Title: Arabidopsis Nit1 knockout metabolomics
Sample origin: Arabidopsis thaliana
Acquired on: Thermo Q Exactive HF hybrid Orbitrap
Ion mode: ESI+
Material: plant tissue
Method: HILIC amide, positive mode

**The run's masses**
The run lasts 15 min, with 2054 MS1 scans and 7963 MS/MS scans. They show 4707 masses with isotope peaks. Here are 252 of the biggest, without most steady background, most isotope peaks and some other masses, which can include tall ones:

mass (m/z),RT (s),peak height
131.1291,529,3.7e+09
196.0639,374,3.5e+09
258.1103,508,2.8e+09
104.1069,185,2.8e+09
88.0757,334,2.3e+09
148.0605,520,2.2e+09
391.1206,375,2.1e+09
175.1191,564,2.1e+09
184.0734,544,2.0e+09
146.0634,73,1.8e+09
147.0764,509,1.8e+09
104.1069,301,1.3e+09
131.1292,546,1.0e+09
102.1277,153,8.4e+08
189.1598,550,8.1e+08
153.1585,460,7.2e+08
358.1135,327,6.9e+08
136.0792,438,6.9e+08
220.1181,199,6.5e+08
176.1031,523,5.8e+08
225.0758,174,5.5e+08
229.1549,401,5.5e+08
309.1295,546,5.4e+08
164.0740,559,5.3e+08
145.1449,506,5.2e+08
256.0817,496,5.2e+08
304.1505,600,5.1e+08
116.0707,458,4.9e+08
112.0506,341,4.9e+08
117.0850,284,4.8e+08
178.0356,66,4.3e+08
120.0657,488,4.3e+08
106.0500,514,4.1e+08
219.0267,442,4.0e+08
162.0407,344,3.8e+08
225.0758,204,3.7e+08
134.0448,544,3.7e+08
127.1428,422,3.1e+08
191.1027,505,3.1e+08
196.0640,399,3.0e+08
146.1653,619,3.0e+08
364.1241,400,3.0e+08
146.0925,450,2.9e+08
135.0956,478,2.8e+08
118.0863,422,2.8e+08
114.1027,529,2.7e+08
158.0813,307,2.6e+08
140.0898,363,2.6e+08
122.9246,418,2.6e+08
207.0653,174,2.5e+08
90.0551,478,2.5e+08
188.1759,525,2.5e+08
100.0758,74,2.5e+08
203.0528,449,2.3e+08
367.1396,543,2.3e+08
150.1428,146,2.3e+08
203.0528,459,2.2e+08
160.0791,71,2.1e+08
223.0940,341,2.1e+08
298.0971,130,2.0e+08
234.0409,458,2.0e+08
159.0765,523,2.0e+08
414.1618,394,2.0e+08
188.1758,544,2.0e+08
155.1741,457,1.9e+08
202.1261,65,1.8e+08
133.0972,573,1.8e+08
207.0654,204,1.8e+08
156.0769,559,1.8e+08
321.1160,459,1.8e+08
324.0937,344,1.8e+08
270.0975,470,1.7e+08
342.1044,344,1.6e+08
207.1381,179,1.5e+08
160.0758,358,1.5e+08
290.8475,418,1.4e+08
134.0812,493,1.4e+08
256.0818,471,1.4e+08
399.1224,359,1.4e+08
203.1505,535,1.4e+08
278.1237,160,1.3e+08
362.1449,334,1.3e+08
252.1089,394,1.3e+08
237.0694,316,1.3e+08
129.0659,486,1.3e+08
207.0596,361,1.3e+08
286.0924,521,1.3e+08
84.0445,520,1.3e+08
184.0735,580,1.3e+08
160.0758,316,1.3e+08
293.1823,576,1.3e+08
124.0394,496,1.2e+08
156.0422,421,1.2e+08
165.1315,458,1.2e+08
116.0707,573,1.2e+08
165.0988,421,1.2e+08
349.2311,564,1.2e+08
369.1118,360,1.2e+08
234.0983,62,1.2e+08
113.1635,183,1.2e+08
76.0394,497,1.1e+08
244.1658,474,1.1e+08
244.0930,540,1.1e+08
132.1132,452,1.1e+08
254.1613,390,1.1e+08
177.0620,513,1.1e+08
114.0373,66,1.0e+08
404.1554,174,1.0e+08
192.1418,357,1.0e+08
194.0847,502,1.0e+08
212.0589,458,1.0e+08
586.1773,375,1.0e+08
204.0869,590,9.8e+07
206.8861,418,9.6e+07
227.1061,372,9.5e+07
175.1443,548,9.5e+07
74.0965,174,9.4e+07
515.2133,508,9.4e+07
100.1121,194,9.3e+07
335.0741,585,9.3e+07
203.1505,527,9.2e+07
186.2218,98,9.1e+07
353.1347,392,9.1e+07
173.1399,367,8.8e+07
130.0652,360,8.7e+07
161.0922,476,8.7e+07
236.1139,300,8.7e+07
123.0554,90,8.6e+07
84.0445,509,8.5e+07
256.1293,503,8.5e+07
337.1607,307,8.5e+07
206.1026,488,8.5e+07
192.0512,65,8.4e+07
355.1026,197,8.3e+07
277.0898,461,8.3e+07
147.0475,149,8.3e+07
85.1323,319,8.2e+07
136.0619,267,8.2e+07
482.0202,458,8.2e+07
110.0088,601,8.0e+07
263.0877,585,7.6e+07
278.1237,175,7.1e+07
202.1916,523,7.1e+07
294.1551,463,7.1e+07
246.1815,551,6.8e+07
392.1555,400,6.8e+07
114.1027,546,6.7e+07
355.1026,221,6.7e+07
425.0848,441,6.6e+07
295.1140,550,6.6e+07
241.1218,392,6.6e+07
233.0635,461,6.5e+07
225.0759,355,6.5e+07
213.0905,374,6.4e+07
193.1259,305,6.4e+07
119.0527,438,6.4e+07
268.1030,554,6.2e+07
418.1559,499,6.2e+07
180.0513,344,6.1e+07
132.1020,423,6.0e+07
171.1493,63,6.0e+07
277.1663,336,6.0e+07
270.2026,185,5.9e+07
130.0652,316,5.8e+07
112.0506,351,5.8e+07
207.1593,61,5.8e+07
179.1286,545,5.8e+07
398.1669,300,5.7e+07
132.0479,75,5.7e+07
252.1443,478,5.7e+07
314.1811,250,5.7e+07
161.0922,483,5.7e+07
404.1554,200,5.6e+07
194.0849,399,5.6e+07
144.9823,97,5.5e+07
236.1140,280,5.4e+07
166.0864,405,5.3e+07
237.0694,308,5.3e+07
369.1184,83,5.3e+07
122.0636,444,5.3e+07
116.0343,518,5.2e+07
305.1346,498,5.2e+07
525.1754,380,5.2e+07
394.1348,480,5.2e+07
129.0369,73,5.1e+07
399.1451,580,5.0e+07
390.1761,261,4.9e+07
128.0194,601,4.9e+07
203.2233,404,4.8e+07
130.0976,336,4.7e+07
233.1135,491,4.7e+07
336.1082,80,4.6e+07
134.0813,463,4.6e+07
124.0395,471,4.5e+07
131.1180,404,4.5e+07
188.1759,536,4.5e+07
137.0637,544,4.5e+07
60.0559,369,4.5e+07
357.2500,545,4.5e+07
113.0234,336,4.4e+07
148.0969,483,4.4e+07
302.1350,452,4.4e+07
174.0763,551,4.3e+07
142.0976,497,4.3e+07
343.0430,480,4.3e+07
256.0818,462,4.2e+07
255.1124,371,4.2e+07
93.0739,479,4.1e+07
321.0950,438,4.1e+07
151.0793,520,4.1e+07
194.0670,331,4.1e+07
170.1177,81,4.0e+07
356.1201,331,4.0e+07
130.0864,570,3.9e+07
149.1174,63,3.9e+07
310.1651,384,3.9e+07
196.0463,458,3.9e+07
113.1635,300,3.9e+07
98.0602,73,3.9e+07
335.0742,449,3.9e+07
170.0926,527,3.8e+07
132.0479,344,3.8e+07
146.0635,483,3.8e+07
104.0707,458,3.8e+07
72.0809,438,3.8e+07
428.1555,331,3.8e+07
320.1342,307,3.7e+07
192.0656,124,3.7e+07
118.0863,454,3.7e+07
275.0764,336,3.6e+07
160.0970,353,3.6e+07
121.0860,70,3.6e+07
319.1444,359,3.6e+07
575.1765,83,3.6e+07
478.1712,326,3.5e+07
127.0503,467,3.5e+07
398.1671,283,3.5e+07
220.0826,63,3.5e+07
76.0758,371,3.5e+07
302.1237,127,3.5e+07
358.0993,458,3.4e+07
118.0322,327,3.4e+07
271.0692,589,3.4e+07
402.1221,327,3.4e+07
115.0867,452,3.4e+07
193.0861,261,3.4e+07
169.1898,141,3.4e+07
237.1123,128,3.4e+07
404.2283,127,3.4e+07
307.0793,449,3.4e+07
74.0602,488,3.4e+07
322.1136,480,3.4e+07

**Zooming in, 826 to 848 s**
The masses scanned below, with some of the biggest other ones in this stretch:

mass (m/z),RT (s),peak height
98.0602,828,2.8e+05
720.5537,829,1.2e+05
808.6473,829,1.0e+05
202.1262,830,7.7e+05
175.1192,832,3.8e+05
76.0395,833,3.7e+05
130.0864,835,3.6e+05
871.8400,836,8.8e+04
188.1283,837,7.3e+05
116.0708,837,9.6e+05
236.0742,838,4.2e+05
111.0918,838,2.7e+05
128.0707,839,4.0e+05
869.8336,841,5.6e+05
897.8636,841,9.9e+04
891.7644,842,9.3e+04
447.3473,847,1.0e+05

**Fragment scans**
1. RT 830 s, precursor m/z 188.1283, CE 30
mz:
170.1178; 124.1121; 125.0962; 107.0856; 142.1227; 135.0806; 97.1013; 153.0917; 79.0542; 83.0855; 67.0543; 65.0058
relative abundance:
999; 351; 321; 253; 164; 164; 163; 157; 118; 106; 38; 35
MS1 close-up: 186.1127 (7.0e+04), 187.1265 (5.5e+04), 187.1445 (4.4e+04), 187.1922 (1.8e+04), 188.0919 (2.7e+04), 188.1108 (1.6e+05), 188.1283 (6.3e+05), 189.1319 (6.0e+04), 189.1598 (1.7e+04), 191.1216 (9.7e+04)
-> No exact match. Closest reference: Azelaic acid, O=C(O)CCCCCCCC(=O)O ([M+H]+ 189.1121), shifted by -0.9840 (+HN -O). Formula C9H17NO3, [M+H]+. The link is tentative.
Annotated peaks: m/z 170.1178 C9H16NO2+ | m/z 153.0917 C9H13O2+ | m/z 142.1227 C8H16NO+ | m/z 135.0806 C9H11O+ | m/z 125.0962 C8H13O+ | m/z 124.1121 C8H14N+ | m/z 107.0856 C8H11+ | m/z 97.1013 C7H13+ | m/z 83.0855 C6H11+ | m/z 79.0542 C6H7+ | m/z 67.0543 C5H7+

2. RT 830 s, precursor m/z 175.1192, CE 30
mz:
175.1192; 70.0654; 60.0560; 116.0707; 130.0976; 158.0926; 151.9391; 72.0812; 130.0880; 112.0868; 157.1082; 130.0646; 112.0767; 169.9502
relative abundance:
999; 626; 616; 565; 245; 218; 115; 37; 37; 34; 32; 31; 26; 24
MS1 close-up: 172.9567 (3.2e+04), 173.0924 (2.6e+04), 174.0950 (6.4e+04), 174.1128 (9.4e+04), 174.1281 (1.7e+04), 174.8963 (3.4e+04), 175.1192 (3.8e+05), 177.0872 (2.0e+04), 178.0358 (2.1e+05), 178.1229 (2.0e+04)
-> Level 2: Arginine | C6H14N4O2 | [M+H]+ | NC(N)=NCCCC(N)C(=O)O No standard was run, so an isomer is possible.
Annotated peaks: m/z 175.1192 precursor | m/z 158.0926 C6H12N3O2+ | m/z 157.1082 C6H13N4O+ | m/z 130.0976 C5H12N3O+ | m/z 116.0707 C5H10NO2+ (*CCCC(N)C(=O)O) | m/z 112.0868 C5H10N3+ | m/z 72.0812 C4H10N+ | m/z 70.0654 C4H8N+

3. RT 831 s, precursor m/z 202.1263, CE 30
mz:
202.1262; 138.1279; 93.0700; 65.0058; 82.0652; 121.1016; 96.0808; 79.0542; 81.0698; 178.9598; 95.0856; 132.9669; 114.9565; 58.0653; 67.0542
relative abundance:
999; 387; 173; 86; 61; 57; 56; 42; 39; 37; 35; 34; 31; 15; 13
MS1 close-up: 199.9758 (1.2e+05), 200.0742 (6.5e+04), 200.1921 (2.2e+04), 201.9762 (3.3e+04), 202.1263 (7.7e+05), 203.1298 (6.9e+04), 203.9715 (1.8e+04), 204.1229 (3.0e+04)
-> Tentative: 9-methanesulfinylnonanenitrile (C10H19NOS, [M+H]+), CS(=O)CCCCCCCCC#N, or a close isomer.
Annotated peaks: m/z 202.1262 precursor | m/z 138.1279 C9H16N+ | m/z 121.1016 C9H13+ | m/z 96.0808 C6H10N+ | m/z 95.0856 C7H11+ | m/z 93.0700 C7H9+ | m/z 82.0652 C5H8N+ | m/z 81.0698 C6H9+ | m/z 79.0542 C6H7+

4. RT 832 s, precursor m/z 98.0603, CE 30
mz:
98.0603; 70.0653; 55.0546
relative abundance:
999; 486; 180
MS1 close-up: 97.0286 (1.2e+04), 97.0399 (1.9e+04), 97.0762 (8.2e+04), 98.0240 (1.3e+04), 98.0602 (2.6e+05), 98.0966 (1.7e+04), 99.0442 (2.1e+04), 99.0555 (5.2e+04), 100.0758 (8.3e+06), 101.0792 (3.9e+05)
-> The ion is C5H8NO+. Possibly formed in the source. Estimated probability 1.00.
Annotated peaks: m/z 98.0603 precursor | m/z 70.0653 C4H8N+ | m/z 55.0546 C4H7+

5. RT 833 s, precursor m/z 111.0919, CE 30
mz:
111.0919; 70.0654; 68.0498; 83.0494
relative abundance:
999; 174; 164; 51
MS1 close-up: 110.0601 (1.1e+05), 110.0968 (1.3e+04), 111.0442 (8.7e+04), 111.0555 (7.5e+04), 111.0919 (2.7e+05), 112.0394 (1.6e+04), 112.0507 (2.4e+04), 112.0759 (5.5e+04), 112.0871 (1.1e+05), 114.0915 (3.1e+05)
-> The ion is C6H11N2+. Estimated probability 0.99.
Annotated peaks: m/z 111.0919 precursor | m/z 70.0654 C4H8N+ | m/z 68.0498 C4H6N+

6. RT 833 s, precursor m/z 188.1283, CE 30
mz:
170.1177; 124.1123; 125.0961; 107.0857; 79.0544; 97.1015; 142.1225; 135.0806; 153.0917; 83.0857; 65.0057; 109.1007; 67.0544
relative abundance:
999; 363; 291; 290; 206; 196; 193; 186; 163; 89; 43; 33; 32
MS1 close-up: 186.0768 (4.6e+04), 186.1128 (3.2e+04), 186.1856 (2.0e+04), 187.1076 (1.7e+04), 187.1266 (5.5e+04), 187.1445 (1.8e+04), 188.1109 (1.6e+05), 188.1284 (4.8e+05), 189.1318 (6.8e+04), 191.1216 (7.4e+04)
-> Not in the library, but it fragments like Azelaic acid (O=C(O)CCCCCCCC(=O)O) offset by -0.9840 = +HN -O. Likely C9H17NO3, observed as [M+H]+. Treat the relationship as a lead only.
Annotated peaks: m/z 170.1177 C9H16NO2+ | m/z 153.0917 C9H13O2+ | m/z 142.1225 C8H16NO+ | m/z 135.0806 C9H11O+ | m/z 125.0961 C8H13O+ | m/z 124.1123 C8H14N+ | m/z 109.1007 C8H13+ | m/z 107.0857 C8H11+ | m/z 97.1015 C7H13+ | m/z 83.0857 C6H11+ | m/z 79.0544 C6H7+ | m/z 67.0544 C5H7+

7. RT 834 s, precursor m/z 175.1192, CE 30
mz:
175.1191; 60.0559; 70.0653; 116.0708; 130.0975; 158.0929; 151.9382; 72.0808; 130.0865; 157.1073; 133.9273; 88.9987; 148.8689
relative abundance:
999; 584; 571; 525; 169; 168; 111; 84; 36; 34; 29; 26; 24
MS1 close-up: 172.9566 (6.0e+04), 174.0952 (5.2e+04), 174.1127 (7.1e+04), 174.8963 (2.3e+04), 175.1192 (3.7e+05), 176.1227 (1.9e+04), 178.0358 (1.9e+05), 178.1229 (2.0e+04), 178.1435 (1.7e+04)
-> C6H14N4O2, seen as [M+H]+. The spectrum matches Arginine, OC(=O)C(N)CCCN=C(N)N (MSI level 2). No standard was run, so an isomer is possible.
Annotated peaks: m/z 175.1191 precursor | m/z 158.0929 C6H12N3O2+ | m/z 130.0975 C5H12N3O+ | m/z 116.0708 C5H10NO2+ (*CCCC(N)C(=O)O) | m/z 72.0808 C4H10N+ | m/z 70.0653 C4H8N+

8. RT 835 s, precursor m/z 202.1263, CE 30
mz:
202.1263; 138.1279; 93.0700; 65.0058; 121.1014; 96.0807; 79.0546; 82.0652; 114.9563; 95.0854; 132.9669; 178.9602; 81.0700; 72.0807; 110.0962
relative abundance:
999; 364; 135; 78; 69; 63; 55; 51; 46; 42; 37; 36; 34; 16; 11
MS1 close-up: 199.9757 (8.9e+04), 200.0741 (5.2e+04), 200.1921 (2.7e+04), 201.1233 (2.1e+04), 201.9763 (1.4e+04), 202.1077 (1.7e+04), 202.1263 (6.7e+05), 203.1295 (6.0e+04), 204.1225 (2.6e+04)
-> Tentative: 9-methanesulfinylnonanenitrile (C10H19NOS, [M+H]+), CS(=O)CCCCCCCCC#N, or a close isomer.
Annotated peaks: m/z 202.1263 precursor | m/z 138.1279 C9H16N+ | m/z 121.1014 C9H13+ | m/z 96.0807 C6H10N+ | m/z 95.0854 C7H11+ | m/z 93.0700 C7H9+ | m/z 82.0652 C5H8N+ | m/z 81.0700 C6H9+ | m/z 79.0546 C6H7+

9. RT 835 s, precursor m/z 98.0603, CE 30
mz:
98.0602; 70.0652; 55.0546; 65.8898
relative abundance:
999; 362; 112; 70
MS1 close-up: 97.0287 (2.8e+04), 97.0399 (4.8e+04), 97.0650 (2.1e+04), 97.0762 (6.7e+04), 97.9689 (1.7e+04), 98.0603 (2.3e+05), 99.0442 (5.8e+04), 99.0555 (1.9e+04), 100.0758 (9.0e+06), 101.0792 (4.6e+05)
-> The ion is C5H8NO+. Possibly formed in the source. Estimated probability 0.99.
Annotated peaks: m/z 98.0602 precursor | m/z 70.0652 C4H8N+ | m/z 55.0546 C4H7+

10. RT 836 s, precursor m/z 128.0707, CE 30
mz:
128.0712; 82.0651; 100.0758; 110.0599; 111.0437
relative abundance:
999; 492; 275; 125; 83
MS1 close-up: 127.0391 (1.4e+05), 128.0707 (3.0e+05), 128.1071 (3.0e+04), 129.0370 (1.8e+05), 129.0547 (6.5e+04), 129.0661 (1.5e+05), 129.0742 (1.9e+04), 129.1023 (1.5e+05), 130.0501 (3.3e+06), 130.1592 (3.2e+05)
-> The ion is C6H10NO2+. Estimated probability 1.00.
Annotated peaks: m/z 128.0712 precursor | m/z 111.0437 C6H7O2+ | m/z 110.0599 C6H8NO+ | m/z 100.0758 C5H10NO+ | m/z 82.0651 C5H8N+

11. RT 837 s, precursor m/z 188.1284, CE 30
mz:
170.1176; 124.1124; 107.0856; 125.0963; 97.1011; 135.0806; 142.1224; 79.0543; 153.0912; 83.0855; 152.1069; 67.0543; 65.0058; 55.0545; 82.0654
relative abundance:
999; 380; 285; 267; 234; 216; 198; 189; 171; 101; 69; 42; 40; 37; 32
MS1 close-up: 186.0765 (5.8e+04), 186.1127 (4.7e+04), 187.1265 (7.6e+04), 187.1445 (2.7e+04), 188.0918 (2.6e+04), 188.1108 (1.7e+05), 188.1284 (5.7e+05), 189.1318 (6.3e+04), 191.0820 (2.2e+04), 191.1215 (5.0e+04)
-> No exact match. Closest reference: Azelaic acid, O=C(O)CCCCCCCC(=O)O ([M+H]+ 189.1121), shifted by -0.9840 (+HN -O). Formula C9H17NO3, [M+H]+. The scaffold is a hypothesis.
Annotated peaks: m/z 170.1176 C9H16NO2+ | m/z 153.0912 C9H13O2+ | m/z 152.1069 C9H14NO+ | m/z 142.1224 C8H16NO+ | m/z 135.0806 C9H11O+ | m/z 125.0963 C8H13O+ | m/z 124.1124 C8H14N+ | m/z 107.0856 C8H11+ | m/z 97.1011 C7H13+ | m/z 83.0855 C6H11+ | m/z 82.0654 C5H8N+ | m/z 79.0543 C6H7+ | m/z 67.0543 C5H7+ | m/z 55.0545 C4H7+

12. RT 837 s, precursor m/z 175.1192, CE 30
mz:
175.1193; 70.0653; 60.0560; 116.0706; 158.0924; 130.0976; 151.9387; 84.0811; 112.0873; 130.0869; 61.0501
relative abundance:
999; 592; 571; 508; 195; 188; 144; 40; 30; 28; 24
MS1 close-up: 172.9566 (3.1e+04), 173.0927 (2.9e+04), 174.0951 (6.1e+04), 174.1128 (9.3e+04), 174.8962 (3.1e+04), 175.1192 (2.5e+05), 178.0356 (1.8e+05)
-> Arginine, C6H14N4O2, [M+H]+, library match (level 2). SMILES NC(N)=NCCCC(N)C(=O)O Isomers are not excluded.
Annotated peaks: m/z 175.1193 precursor | m/z 158.0924 C6H12N3O2+ | m/z 130.0976 C5H12N3O+ | m/z 116.0706 C5H10NO2+ (*CCCC(N)C(=O)O) | m/z 70.0653 C4H8N+

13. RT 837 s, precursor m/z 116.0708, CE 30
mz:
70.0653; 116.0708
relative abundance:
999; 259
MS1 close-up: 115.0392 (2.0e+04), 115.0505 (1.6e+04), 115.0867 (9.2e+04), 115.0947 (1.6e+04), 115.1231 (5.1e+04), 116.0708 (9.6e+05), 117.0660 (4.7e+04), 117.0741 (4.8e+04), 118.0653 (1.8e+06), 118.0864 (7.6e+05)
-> The ion is C5H10NO2+. Possibly formed in the source. Estimated probability 1.00.
Annotated peaks: m/z 116.0708 precursor | m/z 70.0653 C4H8N+

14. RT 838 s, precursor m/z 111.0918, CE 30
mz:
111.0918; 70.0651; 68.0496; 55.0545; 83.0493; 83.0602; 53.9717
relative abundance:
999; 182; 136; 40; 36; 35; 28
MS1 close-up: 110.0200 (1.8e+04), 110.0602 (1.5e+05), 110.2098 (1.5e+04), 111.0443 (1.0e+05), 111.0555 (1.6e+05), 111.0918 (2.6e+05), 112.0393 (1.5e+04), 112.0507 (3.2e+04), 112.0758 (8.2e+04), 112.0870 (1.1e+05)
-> The ion is C6H11N2+. Estimated probability 1.00.
Annotated peaks: m/z 111.0918 precursor | m/z 83.0602 C4H7N2+ | m/z 70.0651 C4H8N+ | m/z 68.0496 C4H6N+ | m/z 55.0545 C4H7+

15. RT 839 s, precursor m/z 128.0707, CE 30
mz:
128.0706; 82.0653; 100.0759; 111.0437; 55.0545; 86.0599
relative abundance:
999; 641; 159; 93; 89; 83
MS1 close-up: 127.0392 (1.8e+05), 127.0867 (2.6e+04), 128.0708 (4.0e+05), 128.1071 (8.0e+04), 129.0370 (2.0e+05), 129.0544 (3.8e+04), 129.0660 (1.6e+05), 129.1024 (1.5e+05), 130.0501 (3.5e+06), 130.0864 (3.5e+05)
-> Likely formula C6H9NO2 ([M+H]+, ion C6H10NO2+). Estimated probability 0.74. Likely class: Carboxylic acids and derivatives.
Annotated peaks: m/z 128.0706 precursor | m/z 111.0437 C6H7O2+ | m/z 100.0759 C5H10NO+ | m/z 86.0599 C4H8NO+ | m/z 82.0653 C5H8N+ | m/z 55.0545 C4H7+

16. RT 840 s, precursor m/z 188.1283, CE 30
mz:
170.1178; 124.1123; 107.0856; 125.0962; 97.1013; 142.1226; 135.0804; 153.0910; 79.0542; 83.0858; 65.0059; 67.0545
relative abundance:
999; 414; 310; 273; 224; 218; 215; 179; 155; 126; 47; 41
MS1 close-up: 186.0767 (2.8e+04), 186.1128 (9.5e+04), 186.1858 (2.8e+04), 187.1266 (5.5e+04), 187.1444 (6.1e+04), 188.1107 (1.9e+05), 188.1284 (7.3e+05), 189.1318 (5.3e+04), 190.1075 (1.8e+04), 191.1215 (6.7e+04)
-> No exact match. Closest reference: Azelaic acid, O=C(O)CCCCCCCC(=O)O ([M+H]+ 189.1121), shifted by -0.9840 (+HN -O). That gives C9H17NO3 ([M+H]+). The link is tentative.
Annotated peaks: m/z 170.1178 C9H16NO2+ | m/z 153.0910 C9H13O2+ | m/z 142.1226 C8H16NO+ | m/z 135.0804 C9H11O+ | m/z 125.0962 C8H13O+ | m/z 124.1123 C8H14N+ | m/z 107.0856 C8H11+ | m/z 97.1013 C7H13+ | m/z 83.0858 C6H11+ | m/z 79.0542 C6H7+ | m/z 67.0545 C5H7+

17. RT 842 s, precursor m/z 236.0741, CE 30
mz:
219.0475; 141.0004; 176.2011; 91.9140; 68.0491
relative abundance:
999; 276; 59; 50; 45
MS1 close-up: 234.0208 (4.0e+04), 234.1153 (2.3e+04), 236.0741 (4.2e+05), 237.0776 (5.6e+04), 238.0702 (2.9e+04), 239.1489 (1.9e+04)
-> The ion is C12H14NO2S+. Estimated probability 0.91.
Annotated peaks: m/z 219.0475 C12H11O2S+ | m/z 141.0004 C6H5O2S+ | m/z 68.0491 C4H6N+

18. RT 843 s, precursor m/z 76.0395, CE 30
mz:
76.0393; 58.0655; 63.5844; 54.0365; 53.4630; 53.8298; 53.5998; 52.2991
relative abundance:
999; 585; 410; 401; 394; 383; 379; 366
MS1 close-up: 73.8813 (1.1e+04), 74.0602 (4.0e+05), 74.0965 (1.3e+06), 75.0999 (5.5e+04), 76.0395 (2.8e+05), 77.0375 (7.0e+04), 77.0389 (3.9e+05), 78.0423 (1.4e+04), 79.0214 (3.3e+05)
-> The ion is C2H6NO2+. This scan alone may not settle the call. Much of the strong signal is not assigned to this ion.

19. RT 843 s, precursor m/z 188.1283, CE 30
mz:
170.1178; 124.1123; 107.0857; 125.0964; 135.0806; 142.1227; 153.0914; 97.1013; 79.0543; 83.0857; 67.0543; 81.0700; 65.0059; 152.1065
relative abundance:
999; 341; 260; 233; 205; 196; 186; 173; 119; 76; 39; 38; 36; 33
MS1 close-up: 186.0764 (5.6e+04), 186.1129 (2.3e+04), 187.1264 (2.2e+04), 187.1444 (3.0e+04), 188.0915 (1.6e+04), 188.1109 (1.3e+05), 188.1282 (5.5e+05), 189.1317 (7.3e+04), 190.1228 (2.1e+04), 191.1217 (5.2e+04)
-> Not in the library, but it fragments like Azelaic acid (O=C(O)CCCCCCCC(=O)O) offset by -0.9840 = +HN -O. So [M+H]+ of C9H17NO3. Treat the relationship as a lead only.
Annotated peaks: m/z 170.1178 C9H16NO2+ | m/z 153.0914 C9H13O2+ | m/z 152.1065 C9H14NO+ | m/z 142.1227 C8H16NO+ | m/z 135.0806 C9H11O+ | m/z 125.0964 C8H13O+ | m/z 124.1123 C8H14N+ | m/z 107.0857 C8H11+ | m/z 97.1013 C7H13+ | m/z 83.0857 C6H11+ | m/z 81.0700 C6H9+ | m/z 79.0543 C6H7+ | m/z 67.0543 C5H7+

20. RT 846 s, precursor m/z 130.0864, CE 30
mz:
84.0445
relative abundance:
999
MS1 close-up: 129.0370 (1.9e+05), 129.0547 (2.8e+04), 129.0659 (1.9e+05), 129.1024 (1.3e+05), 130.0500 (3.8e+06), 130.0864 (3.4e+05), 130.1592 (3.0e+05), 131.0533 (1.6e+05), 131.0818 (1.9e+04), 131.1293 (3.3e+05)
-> Tentatively Pipecolic acid, O=C(O)C1CCCCN1 (C6H11NO2, [M+H]+). Estimated probability 0.65. Likely class: Carboxylic acids and derivatives. The spectrum may be mixed.
Possible structures for C6H11NO2 [M+H]+ (probability): 0.65 Pipecolic acid, O=C(O)C1CCCCN1 | 0.35 other
Annotated peaks: m/z 84.0445 C4H6NO+

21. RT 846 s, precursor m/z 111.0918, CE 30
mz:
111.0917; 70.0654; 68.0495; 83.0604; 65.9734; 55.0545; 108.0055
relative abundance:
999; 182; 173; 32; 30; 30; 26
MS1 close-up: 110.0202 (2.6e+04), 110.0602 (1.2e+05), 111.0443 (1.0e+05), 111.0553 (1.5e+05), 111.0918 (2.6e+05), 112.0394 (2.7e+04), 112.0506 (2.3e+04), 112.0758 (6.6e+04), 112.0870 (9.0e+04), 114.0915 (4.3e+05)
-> The ion is C6H11N2+. Estimated probability 1.00.
Annotated peaks: m/z 111.0917 precursor | m/z 83.0604 C4H7N2+ | m/z 70.0654 C4H8N+ | m/z 68.0495 C4H6N+ | m/z 55.0545 C4H7+

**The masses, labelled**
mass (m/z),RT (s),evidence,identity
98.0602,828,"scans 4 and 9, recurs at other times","C5H8NO+ (perhaps background, or a peak's tail)"
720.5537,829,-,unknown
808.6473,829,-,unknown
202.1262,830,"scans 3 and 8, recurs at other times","tentatively 9-methanesulfinylnonanenitrile or an isomer, C10H19NOS [M+H]+ (perhaps background, or a peak's tail)"
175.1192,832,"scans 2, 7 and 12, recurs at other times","putatively Arginine, C6H14N4O2 [M+H]+ (perhaps background, or a peak's tail)"
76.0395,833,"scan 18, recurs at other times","probably C2H6NO2+ (the spectrum may be mixed) (perhaps background, or a peak's tail)"
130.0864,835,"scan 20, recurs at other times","tentatively Pipecolic acid, C6H11NO2 [M+H]+ (the spectrum may be mixed) (perhaps background, or a peak's tail)"
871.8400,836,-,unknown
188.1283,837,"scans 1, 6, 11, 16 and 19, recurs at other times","probably C9H17NO3 [M+H]+ (perhaps background, or a peak's tail)"
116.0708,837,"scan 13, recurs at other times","C5H10NO2+ (perhaps background, or a peak's tail)"
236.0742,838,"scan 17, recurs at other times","C12H14NO2S+ (perhaps background, or a peak's tail)"
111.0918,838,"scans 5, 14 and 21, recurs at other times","C6H11N2+ (perhaps background, or a peak's tail)"
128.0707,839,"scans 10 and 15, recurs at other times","probably C6H9NO2 [M+H]+ (perhaps background, or a peak's tail)"
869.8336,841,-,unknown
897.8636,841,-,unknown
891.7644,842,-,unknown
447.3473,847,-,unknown